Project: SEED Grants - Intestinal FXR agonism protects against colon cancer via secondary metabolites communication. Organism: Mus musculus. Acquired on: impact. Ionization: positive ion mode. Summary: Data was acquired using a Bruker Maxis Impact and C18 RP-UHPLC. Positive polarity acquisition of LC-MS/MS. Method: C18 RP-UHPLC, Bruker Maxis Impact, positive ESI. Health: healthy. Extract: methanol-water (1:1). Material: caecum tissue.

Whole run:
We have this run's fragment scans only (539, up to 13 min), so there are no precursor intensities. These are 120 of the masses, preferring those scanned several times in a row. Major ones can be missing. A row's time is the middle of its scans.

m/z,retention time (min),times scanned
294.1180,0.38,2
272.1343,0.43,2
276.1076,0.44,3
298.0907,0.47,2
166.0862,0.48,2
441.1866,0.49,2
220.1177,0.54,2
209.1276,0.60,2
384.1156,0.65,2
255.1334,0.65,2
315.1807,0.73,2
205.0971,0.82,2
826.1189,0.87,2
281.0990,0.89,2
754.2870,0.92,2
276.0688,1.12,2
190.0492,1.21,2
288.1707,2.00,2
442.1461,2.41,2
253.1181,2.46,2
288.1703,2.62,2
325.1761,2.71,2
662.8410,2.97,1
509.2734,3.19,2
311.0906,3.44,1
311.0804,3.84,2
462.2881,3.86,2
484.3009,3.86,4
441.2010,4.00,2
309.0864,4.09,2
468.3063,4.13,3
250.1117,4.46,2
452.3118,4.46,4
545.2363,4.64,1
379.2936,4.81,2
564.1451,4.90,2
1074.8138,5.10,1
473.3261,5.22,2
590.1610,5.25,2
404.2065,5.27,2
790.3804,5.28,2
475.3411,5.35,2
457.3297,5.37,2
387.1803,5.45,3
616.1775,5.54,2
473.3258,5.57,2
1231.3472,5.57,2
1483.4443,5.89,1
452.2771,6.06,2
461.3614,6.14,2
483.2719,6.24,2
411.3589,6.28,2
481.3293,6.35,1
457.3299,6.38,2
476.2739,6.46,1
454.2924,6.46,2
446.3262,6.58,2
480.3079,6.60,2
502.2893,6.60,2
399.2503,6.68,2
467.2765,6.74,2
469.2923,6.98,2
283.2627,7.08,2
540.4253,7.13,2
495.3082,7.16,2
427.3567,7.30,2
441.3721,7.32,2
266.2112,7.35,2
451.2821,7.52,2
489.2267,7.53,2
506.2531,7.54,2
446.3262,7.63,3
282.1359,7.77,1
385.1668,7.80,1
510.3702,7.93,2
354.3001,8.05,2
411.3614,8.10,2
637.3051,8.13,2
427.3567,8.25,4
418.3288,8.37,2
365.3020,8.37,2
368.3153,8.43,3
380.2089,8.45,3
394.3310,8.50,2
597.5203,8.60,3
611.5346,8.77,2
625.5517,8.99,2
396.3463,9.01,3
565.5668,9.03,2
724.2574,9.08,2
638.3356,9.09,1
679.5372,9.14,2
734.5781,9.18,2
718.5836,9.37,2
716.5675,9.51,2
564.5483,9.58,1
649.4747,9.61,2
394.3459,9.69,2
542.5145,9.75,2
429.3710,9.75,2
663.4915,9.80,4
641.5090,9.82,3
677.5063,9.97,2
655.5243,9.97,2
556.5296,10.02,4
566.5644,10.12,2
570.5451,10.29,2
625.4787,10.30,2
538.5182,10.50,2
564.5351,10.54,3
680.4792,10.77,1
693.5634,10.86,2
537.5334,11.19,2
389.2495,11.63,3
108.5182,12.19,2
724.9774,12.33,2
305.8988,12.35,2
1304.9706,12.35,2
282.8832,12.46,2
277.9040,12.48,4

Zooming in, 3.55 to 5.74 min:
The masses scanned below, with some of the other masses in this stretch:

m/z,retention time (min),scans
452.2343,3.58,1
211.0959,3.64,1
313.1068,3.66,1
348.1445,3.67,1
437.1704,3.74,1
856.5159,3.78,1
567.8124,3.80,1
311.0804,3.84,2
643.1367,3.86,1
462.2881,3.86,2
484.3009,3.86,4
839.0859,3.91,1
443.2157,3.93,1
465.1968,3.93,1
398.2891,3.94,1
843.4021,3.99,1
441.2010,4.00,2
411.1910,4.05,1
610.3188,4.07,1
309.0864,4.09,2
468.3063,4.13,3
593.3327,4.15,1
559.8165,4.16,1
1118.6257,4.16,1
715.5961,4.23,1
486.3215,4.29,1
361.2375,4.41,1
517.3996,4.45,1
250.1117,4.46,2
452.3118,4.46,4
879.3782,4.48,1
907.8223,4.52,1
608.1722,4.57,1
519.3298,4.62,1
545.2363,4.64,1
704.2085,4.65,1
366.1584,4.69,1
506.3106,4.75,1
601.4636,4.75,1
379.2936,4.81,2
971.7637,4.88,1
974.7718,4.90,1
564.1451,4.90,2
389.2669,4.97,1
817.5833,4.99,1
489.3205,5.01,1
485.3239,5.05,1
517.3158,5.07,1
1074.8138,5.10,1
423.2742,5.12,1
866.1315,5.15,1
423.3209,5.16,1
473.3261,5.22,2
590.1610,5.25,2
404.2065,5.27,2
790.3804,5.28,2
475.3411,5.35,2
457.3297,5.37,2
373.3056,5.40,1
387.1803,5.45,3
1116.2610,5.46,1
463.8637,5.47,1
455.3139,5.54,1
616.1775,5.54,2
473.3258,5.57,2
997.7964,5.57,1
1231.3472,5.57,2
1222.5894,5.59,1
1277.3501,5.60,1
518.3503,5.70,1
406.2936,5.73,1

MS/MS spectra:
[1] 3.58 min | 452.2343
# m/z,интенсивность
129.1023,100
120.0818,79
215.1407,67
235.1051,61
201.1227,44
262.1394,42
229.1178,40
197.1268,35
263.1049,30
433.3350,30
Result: Low-mass fragments fit 129.1023 C6H13N2O+. Formula: undetermined. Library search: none.

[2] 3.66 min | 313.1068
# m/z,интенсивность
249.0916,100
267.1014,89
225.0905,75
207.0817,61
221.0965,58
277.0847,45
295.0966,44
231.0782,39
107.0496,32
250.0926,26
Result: Likely formula C18H16O5 ([M+H]+, ion C18H17O5+).
Annotated peaks: 295.0966 C18H15O4+; 277.0847 C18H13O3+; 267.1014 C17H15O3+; 249.0916 C17H13O2+; 225.0905 C15H13O2+; 221.0965 C16H13O+; 107.0496 C7H7O+

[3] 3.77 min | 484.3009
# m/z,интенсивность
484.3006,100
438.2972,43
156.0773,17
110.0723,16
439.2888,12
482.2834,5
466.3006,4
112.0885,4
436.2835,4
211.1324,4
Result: Mass differences fit CH2O2 to 438.2972. Candidate ion formulas, none certain: C24H42N3O7+, score 0.27. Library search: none.

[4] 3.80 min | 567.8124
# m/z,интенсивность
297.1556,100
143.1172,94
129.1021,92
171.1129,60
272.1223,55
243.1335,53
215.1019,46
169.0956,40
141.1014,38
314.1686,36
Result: Low-mass fragments fit 171.1129 C8H15N2O2+, 129.1021 C6H13N2O+. Formula: undetermined. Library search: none.

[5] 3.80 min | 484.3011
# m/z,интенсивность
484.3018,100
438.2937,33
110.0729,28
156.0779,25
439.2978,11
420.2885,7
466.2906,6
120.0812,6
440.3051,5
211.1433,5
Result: Ion formula probably C24H42N3O7+. Likely class: Carboxylic acids and derivatives.
Annotated peaks: 484.3018 precursor; 466.2906 C24H40N3O6+; 211.1433 C11H19N2O2+; 120.0812 C8H10N+

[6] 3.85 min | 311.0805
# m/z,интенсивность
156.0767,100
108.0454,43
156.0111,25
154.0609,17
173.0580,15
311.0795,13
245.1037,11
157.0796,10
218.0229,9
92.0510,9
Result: [M+H]+ of C12H14N4O4S, probably Sulfadimethoxine, COc1cc(NS(=O)(=O)c2ccc(N)cc2)nc(OC)n1. Likely class: Benzene and substituted derivatives.
Annotated peaks: 311.0795 precursor; 245.1037 C12H13N4O2+; 218.0229 C6H8N3O4S+ (*S(=O)(=O)Nc1cc(OC)nc(OC)n1); 173.0580 C9H7N3O+•; 156.0767 C6H10N3O2+ (*Nc1cc(OC)nc(OC)n1); 156.0111 C6H6NO2S+ (*S(=O)(=O)c1ccc(N)cc1); 154.0609 C6H8N3O2+ (*Nc1cc(OC)nc(OC)n1)
Chance of each structure for C12H14N4O4S [M+H]+: 78% Sulfadimethoxine, COc1cc(NS(=O)(=O)c2ccc(N)cc2)nc(OC)n1; 9% sulphamoprine, COc1cc(OC)nc(NS(=O)(=O)c2ccc(N)cc2)n1; 5% Sulfadoxine, COc1ncnc(NS(=O)(=O)c2ccc(N)cc2)c1OC; 8% something else

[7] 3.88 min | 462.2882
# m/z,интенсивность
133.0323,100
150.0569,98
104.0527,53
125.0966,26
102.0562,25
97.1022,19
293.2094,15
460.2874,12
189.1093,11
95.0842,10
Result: Ion formula probably C23H44NO6S+.

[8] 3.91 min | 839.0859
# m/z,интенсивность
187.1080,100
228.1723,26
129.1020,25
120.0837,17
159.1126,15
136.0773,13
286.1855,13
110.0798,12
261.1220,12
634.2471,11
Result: Low-mass fragments fit 159.1126 C7H15N2O2+, 129.1020 C6H13N2O+. Formula: undetermined. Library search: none.

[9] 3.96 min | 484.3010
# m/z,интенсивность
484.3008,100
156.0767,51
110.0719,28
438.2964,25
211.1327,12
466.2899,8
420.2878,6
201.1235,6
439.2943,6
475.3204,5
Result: Ion formula probably C24H42N3O7+.
Annotated peaks: 466.2899 C24H40N3O6+; 438.2964 C23H40N3O5+; 211.1327 C12H19O3+; 201.1235 C9H17N2O3+; 156.0767 C6H10N3O2+; 110.0719 C5H8N3+

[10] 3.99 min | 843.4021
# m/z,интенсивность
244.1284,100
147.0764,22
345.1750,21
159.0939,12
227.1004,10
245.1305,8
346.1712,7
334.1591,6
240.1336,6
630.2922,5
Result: Ion formula probably C43H55N8O10+.
Annotated peaks: 630.2922 C34H40N5O7+; 345.1750 C13H29O10+; 334.1591 C25H20N+; 244.1284 C10H18N3O4+; 240.1336 C11H18N3O3+; 147.0764 C5H11N2O3+

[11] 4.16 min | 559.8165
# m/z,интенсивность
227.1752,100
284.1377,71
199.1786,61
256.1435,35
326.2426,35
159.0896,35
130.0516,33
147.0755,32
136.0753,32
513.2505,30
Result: Formula: undetermined. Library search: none.

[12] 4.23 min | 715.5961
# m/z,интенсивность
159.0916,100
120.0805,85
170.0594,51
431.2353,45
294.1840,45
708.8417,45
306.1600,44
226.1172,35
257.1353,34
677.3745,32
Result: Low-mass fragments fit 159.0916 C10H11N2+, 120.0805 C8H10N+. Often a marker: 159.0916 (tryptophan immonium), 120.0805 (phenylalanine immonium); isomers are possible. Formula: undetermined. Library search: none.

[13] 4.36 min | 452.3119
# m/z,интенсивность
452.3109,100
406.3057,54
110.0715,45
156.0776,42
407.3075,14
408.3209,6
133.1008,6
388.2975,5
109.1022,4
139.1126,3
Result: Likely formula C24H41N3O5 ([M+H]+, ion C24H42N3O5+). Likely class: Carboxylic acids and derivatives.
Annotated peaks: 452.3109 precursor; 408.3209 C23H42N3O3+; 406.3057 C23H40N3O3+; 139.1126 C9H15O+; 133.1008 C10H13+; 110.0715 C5H8N3+
Chance of each structure for C24H41N3O5 [M+H]+: 12% O=C(O)CCCCCCCCCCCCCCCCC(=O)NC(Cc1cnc[nH]1)C(=O)O (in silico); 4% O=C(CCCCCCCC1OC1CCCCCCCCO)NC(Cc1cnc[nH]1)C(=O)O (in silico); 84% something else

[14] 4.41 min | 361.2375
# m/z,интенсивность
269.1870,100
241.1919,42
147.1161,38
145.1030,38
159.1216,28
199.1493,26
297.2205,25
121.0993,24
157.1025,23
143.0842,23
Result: Composition C22H33O4+; not identified further.

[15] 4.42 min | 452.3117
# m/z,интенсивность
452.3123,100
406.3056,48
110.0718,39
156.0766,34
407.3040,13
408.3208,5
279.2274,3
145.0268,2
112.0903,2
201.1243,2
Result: Likely formula C24H41N3O5 ([M+H]+, ion C24H42N3O5+). Likely class: Carboxylic acids and derivatives.
Annotated peaks: 452.3123 precursor; 408.3208 C23H42N3O3+; 406.3056 C23H40N3O3+; 279.2274 C13H31N2O4+; 156.0766 C6H10N3O2+; 110.0718 C5H8N3+
Chance of each structure for C24H41N3O5 [M+H]+: 12% O=C(O)CCCCCCCCCCCCCCCCC(=O)NC(Cc1cnc[nH]1)C(=O)O (in silico); 4% O=C(CCCCCCCC1OC1CCCCCCCCO)NC(Cc1cnc[nH]1)C(=O)O (in silico); 84% something else

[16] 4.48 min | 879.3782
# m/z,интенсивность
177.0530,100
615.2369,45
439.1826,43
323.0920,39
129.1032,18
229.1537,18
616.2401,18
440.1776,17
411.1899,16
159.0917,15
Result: Low-mass fragments fit 159.0917 C10H11N2+. Often a marker: 159.0917 (tryptophan immonium); isomers are possible. Formula: undetermined. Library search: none.

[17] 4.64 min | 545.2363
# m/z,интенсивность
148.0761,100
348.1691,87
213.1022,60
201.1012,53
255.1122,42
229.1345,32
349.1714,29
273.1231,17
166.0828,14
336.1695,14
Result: Formula: undetermined. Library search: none.

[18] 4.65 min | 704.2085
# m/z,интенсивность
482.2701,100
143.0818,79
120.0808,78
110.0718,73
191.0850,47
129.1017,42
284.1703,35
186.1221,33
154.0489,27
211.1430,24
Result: Low-mass fragments fit 143.0818 C6H11N2O2+, 120.0808 C8H10N+. Often a marker: 120.0808 (phenylalanine immonium); isomers are possible. Formula: undetermined. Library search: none.

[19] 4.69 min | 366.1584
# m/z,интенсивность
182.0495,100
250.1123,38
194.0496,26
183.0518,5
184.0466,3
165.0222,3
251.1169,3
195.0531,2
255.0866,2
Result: Likely formula C16H23N5O3S ([M+H]+, ion C16H24N5O3S+). Likely class: Purine nucleosides.
Annotated peaks: 250.1123 C11H16N5S+; 194.0496 C7H8N5S+; 182.0495 C6H8N5S+
Chance of each structure for C16H23N5O3S [M+H]+: 19% CSc1nc(NCC=C(C)C)c2ncn(C3CC(O)C(CO)O3)c2n1 (in silico); 81% something else

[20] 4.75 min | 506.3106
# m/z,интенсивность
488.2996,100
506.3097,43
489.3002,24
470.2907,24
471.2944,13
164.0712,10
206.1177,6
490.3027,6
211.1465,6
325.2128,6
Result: Composition C28H44NO7+; not identified further.
Annotated peaks: 506.3097 precursor; 488.2996 C28H42NO6+; 470.2907 C28H40NO5+; 206.1177 C12H16NO2+; 164.0712 C9H10NO2+

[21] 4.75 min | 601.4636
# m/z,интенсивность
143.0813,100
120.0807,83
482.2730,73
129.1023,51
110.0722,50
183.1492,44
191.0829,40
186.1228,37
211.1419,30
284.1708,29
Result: Low-mass fragments fit 143.0813 C6H11N2O2+, 129.1023 C6H13N2O+, 120.0807 C8H10N+. Often a marker: 120.0807 (phenylalanine immonium); isomers are possible. Formula: undetermined. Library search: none.

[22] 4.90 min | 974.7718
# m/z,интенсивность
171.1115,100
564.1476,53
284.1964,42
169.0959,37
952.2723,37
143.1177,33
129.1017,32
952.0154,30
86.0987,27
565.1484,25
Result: Low-mass fragments fit 143.1177 C7H15N2O+. Formula: undetermined. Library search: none.

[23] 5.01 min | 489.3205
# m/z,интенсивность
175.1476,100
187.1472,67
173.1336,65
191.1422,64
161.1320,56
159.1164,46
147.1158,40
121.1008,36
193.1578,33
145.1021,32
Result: Likely formula C29H44O6 ([M+H]+, ion C29H45O6+).
Annotated peaks: 193.1578 C13H21O+; 191.1422 C13H19O+; 187.1472 C14H19+; 175.1476 C13H19+; 161.1320 C12H17+; 159.1164 C12H15+; 147.1158 C11H15+; 145.1021 C11H13+; 121.1008 C9H13+
Chance of each structure for C29H44O6 [M+H]+: 16% CC1(C)CCC2(C(=O)O)CCC3=C(CCC4C3(C)CCC3C4(C)CC(O)C(O)C3(C)C(=O)O)C2C1; 84% something else

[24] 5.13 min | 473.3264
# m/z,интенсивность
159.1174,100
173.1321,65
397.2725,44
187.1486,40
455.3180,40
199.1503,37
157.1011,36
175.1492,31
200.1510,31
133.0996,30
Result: Composition C29H45O5+; not identified further.
Annotated peaks: 397.2725 C26H37O3+; 187.1486 C14H19+; 173.1321 C13H17+; 159.1174 C12H15+; 157.1011 C12H13+

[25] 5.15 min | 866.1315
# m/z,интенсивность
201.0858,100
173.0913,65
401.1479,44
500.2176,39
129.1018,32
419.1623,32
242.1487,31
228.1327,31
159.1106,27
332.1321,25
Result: Low-mass fragments fit 173.0913 C7H13N2O3+. Formula: undetermined. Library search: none.

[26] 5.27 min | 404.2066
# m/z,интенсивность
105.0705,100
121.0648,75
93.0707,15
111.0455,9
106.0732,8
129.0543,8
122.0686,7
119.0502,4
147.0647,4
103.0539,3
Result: Likely formula C22H26O6 ([M+NH4]+, ion C22H30NO6+).
Annotated peaks: 129.0543 C6H9O3+; 121.0648 C8H9O+; 105.0705 C8H9+; 93.0707 C7H9+
Chance of each structure for C22H26O6 [M+NH4]+: 46% Cc1ccc(C2OC3COC(c4ccc(C)cc4)OC3C(C(O)CO)O2)cc1; 8% Cc1ccc(C2OCC(C(O)C(O)C3COC(c4ccc(C)cc4)O3)O2)cc1; 5% Cc1ccccc1C1OC2COC(c3ccccc3C)OC2C(C(O)CO)O1; 5% Cc1ccc(C2OCC(C3OC(c4ccc(C)cc4)OC3C(O)CO)O2)cc1; 36% something else

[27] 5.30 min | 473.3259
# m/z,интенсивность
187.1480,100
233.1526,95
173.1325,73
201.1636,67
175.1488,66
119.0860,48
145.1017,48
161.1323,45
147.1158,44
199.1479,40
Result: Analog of ilexgeninA (CC1CCC2(C(=O)O)CCC3(C)C(=CCC4C5(C)CCC(O)C(C)(C(=O)O)C5CCC43C)C2C1(C)O); mass difference -30.0106, -CH2O. Formula C29H44O5, [M+H]+. Treat the relationship as a lead only.
Annotated peaks: 201.1636 C15H21+; 199.1479 C15H19+; 187.1480 C14H19+; 175.1488 C13H19+; 173.1325 C13H17+; 161.1323 C12H17+; 147.1158 C11H15+; 145.1017 C11H13+; 119.0860 C9H11+

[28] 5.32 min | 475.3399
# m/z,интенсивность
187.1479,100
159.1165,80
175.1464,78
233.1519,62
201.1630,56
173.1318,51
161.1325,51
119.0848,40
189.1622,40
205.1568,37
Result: Likely formula C29H46O5 ([M+H]+, ion C29H47O5+). Likely class: Prenol lipids.
Annotated peaks: 201.1630 C15H21+; 187.1479 C14H19+; 173.1318 C13H17+; 161.1325 C12H17+; 159.1165 C12H15+; 119.0848 C9H11+

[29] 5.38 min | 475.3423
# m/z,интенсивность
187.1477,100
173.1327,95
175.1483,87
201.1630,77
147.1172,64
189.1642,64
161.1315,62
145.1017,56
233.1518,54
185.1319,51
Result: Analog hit: ilexgeninA | CC1CCC2(C(=O)O)CCC3(C)C(=CCC4C5(C)CCC(O)C(C)(C(=O)O)C5CCC43C)C2C1(C)O | [M+H]+ | delta -27.9949 | -CO. So [M+H]+ of C29H46O5. The formula is firmer than the structure.
Annotated peaks: 201.1630 C15H21+; 189.1642 C14H21+; 187.1477 C14H19+; 185.1319 C14H17+; 175.1483 C13H19+; 173.1327 C13H17+; 161.1315 C12H17+; 147.1172 C11H15+; 145.1017 C11H13+

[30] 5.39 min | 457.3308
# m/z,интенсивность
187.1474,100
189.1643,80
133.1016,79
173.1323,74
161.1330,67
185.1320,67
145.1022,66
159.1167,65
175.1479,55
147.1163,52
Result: Appears at about the same time as scan 28, and together they fit one molecule, C29H46O5, as [M+H]+ there and [M+H-H2O]+ here. So this ion is probably C29H45O4+.
Annotated peaks: 189.1643 C14H21+; 187.1474 C14H19+; 185.1320 C14H17+; 175.1479 C13H19+; 173.1323 C13H17+; 161.1330 C12H17+; 159.1167 C12H15+; 147.1163 C11H15+; 133.1016 C10H13+

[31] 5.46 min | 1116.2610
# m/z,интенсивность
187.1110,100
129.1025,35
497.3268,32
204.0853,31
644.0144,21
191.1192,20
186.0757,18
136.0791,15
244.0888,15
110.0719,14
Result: Low-mass fragments fit 129.1025 C6H13N2O+. Formula: undetermined. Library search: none.

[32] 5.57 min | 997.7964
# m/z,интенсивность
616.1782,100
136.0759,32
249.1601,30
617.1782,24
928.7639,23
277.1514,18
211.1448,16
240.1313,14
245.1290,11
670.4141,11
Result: Low-mass fragments fit 136.0759 C8H10NO+. Often a marker: 136.0759 (tyrosine immonium); isomers are possible. Formula: undetermined. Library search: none.

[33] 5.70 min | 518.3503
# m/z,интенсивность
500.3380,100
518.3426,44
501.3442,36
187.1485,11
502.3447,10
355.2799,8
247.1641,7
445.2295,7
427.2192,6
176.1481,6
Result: Ion formula probably C27H52NO6S+.

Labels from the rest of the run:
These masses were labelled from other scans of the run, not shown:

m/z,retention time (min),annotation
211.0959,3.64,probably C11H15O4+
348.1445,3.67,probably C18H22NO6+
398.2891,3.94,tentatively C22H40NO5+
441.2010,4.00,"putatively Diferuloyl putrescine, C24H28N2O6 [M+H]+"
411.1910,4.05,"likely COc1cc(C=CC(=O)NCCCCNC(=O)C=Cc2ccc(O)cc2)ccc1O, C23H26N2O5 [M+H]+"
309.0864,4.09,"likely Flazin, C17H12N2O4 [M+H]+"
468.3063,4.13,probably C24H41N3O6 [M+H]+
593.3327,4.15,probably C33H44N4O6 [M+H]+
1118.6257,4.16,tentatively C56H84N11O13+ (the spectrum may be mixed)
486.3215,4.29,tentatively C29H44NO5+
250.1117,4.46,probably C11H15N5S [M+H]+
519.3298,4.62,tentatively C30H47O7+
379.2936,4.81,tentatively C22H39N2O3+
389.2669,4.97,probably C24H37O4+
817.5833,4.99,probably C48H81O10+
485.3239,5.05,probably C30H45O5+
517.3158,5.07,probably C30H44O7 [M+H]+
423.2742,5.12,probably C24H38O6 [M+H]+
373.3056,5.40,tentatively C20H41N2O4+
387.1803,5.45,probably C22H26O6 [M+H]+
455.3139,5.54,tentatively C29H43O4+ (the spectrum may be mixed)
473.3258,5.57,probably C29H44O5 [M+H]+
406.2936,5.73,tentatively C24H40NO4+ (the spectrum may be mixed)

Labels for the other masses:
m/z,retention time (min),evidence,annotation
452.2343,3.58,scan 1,not assigned
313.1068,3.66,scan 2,probably C18H16O5 [M+H]+
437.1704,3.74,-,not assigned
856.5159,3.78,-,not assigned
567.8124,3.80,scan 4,not assigned
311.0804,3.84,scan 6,"likely Sulfadimethoxine, C12H14N4O4S [M+H]+, often an added standard"
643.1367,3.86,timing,"probably [2M+Na]+ of the molecule that gives 311.0804 (likely Sulfadimethoxine), often an added standard"
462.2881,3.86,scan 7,tentatively C23H44NO6S+
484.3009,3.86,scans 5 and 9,tentatively C24H42N3O7+
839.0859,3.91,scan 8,not assigned
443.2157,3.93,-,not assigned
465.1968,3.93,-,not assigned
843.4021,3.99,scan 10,tentatively C43H55N8O10+
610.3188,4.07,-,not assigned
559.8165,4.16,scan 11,not assigned
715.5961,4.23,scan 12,not assigned
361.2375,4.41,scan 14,probably C22H33O4+
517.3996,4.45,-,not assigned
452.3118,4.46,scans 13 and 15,probably C24H41N3O5 [M+H]+
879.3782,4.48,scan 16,not assigned
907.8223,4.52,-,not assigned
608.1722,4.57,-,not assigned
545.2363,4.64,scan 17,not assigned
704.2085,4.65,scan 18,not assigned
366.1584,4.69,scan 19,probably C16H23N5O3S [M+H]+
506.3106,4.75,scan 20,C28H44NO7+
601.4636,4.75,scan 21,not assigned
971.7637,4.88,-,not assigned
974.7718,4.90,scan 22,not assigned
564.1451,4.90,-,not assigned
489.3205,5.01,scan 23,probably C29H44O6 [M+H]+
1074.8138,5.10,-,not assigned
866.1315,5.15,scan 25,not assigned
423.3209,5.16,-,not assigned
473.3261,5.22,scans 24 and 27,probably C29H44O5 [M+H]+
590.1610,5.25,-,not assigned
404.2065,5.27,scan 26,probably C22H26O6 [M+NH4]+
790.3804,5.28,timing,probably [2M+NH4]+ of the molecule that gives 404.2065 (C22H26O6)
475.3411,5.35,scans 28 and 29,probably C29H46O5 [M+H]+
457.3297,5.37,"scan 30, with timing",probably [M+H-H2O]+ of the molecule that gives 475.3411 (C29H46O5)
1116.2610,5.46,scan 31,not assigned
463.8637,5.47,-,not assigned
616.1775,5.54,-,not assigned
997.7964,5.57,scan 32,not assigned
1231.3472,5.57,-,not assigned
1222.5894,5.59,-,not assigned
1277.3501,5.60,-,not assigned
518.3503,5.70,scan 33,tentatively C27H52NO6S+

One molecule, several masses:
- At 3.84 min, 2 masses probably come from one molecule, likely Sulfadimethoxine (C12H14N4O4S), often an added standard: 311.0804 [M+H]+ and 643.1367 [2M+Na]+.
- At 5.27 min, 2 masses probably come from one molecule, C22H26O6: 404.2065 [M+NH4]+ and 790.3804 [2M+NH4]+.
- At 5.35 min, 2 masses probably come from one molecule, C29H46O5: 475.3411 [M+H]+ and 457.3297 [M+H-H2O]+.